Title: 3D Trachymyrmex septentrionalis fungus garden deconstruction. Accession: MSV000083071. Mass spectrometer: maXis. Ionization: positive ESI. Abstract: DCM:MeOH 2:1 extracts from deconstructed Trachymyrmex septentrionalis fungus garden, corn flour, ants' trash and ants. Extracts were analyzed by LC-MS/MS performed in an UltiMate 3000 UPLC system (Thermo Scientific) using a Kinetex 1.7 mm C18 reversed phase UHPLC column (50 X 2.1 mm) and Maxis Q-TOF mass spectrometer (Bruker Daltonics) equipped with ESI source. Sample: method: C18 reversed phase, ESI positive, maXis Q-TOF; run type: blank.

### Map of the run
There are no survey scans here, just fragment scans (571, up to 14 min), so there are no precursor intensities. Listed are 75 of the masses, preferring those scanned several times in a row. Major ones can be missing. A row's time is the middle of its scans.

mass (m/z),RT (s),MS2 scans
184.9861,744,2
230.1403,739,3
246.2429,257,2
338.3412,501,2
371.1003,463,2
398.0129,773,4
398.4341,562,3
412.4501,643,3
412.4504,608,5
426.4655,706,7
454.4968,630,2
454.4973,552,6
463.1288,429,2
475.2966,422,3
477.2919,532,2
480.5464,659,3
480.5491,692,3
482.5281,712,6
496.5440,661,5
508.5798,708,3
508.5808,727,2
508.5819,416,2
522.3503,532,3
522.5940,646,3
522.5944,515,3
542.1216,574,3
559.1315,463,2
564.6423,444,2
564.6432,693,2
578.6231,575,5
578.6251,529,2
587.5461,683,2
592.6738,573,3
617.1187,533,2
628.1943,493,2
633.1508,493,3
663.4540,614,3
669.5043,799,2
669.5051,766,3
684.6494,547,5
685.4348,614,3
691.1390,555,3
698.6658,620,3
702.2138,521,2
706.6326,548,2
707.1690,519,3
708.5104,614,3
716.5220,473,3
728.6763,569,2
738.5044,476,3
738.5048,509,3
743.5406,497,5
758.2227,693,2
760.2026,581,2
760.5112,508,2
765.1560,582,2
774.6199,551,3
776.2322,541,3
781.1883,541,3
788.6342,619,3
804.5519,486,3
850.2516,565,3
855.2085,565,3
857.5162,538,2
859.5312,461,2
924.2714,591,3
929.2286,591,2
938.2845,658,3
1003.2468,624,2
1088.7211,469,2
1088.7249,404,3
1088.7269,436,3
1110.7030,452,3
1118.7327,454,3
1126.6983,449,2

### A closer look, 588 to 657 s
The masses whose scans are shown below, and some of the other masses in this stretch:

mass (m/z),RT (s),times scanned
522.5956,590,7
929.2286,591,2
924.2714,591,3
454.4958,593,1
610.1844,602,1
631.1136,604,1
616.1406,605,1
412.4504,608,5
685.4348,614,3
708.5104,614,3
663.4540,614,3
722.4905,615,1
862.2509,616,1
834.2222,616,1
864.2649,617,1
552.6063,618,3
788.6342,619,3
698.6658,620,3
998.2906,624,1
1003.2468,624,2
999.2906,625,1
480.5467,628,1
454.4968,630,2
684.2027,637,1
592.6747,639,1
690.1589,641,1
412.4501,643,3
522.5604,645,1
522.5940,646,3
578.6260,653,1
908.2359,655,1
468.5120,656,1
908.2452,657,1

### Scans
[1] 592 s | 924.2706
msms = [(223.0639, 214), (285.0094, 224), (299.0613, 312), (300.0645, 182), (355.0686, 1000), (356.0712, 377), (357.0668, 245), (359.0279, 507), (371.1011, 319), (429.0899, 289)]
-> Likely siloxane background ion. Estimated probability 0.95.

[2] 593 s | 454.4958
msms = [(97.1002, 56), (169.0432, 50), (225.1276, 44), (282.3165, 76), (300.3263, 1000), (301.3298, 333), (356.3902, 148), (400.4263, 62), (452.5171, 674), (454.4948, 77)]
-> Ion formula probably C30H64NO+. Estimated probability 0.81.
Fragment ions: 282.3165: C19H40N+ | 300.3263: C19H42NO+ | 356.3902: C23H50NO+ (loss of C7H14) | 454.4948: precursor

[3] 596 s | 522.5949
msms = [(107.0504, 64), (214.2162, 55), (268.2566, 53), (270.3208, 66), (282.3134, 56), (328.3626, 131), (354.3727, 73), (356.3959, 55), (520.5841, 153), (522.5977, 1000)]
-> Ion formula probably C36H76N+.

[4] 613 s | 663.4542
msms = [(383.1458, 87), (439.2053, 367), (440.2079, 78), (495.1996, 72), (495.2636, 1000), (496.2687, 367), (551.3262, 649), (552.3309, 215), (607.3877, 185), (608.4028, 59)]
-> The ion is C42H64O4P+. A better scan would help confirm this.

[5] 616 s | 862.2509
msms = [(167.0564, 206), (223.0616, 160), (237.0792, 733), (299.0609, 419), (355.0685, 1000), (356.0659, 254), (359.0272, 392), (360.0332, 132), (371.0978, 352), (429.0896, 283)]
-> Likely siloxane background ion. Estimated probability 0.95.

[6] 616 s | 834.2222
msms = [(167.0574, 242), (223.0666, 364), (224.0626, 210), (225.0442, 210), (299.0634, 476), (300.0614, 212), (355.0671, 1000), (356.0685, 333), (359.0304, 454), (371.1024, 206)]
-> Likely siloxane background ion. A better scan would help confirm this. Estimated probability 0.93.

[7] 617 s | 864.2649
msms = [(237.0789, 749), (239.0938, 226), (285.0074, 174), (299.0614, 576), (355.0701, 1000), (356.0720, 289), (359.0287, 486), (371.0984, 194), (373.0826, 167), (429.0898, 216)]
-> Likely siloxane background ion. Estimated probability 0.95.

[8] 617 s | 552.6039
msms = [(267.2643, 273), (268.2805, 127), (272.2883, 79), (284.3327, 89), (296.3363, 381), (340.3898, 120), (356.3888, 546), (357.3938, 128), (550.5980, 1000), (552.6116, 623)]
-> The ion is C37H78NO+. A better scan would help confirm this.

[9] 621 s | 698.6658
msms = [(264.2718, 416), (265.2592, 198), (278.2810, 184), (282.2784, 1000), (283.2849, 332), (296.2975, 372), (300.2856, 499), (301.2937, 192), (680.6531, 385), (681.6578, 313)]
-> Ion C43H88NO5+, likely [M+H]+ of C43H87NO5; structure open.

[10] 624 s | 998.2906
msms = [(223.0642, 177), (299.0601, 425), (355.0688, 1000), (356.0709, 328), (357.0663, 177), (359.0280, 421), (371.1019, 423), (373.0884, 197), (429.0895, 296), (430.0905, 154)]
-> Likely siloxane background ion. Estimated probability 0.95.

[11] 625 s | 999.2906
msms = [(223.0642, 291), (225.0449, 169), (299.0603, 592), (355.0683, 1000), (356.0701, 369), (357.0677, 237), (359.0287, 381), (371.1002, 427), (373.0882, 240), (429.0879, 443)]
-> Likely siloxane background ion. Estimated probability 0.95.

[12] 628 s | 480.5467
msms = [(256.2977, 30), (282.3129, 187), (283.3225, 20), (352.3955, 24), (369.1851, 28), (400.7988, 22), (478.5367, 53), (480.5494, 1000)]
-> Ion formula probably C33H70N+. A better scan would help confirm this.

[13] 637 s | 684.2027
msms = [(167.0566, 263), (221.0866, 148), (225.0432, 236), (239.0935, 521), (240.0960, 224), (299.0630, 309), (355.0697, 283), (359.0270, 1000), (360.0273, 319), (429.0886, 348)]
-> Likely siloxane background ion. Estimated probability 0.95.

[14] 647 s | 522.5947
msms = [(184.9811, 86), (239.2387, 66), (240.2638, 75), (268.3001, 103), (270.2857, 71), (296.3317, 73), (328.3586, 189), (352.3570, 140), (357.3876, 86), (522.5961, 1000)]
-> Ion formula probably C36H76N+. A better scan would help confirm this.

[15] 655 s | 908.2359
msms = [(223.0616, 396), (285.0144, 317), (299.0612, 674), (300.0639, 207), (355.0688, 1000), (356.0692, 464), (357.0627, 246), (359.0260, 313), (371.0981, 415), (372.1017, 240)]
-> Likely siloxane background ion. Estimated probability 0.95.

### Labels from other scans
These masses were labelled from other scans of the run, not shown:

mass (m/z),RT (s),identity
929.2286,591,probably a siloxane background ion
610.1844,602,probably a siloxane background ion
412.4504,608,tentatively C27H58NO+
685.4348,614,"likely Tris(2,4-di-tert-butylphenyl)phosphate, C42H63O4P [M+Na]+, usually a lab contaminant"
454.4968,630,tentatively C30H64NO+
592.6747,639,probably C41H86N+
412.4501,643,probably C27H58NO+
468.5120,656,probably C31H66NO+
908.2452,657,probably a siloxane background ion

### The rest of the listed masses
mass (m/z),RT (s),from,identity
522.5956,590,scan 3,tentatively C36H76N+
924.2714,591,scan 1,probably a siloxane background ion
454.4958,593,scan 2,tentatively C30H64NO+
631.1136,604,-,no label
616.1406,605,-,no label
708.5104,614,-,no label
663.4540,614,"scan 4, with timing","probably [M+H]+ of the molecule that gives 685.4348 (likely Tris(2,4-di-tert-butylphenyl)phosphate), usually a lab contaminant"
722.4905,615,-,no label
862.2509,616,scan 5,probably a siloxane background ion
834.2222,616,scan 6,probably a siloxane background ion
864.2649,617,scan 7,probably a siloxane background ion
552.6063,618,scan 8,probably C37H78NO+
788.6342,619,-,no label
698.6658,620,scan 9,probably C43H87NO5 [M+H]+
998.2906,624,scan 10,probably a siloxane background ion
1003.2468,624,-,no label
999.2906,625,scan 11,probably a siloxane background ion
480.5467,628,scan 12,tentatively C33H70N+
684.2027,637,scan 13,probably a siloxane background ion
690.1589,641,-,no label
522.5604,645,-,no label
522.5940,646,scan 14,tentatively C36H76N+
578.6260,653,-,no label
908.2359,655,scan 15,probably a siloxane background ion

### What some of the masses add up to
- At 614 s, 2 masses probably come from one molecule, likely Tris(2,4-di-tert-butylphenyl)phosphate (C42H63O4P), usually a lab contaminant: 685.4348 [M+Na]+ and 663.4540 [M+H]+.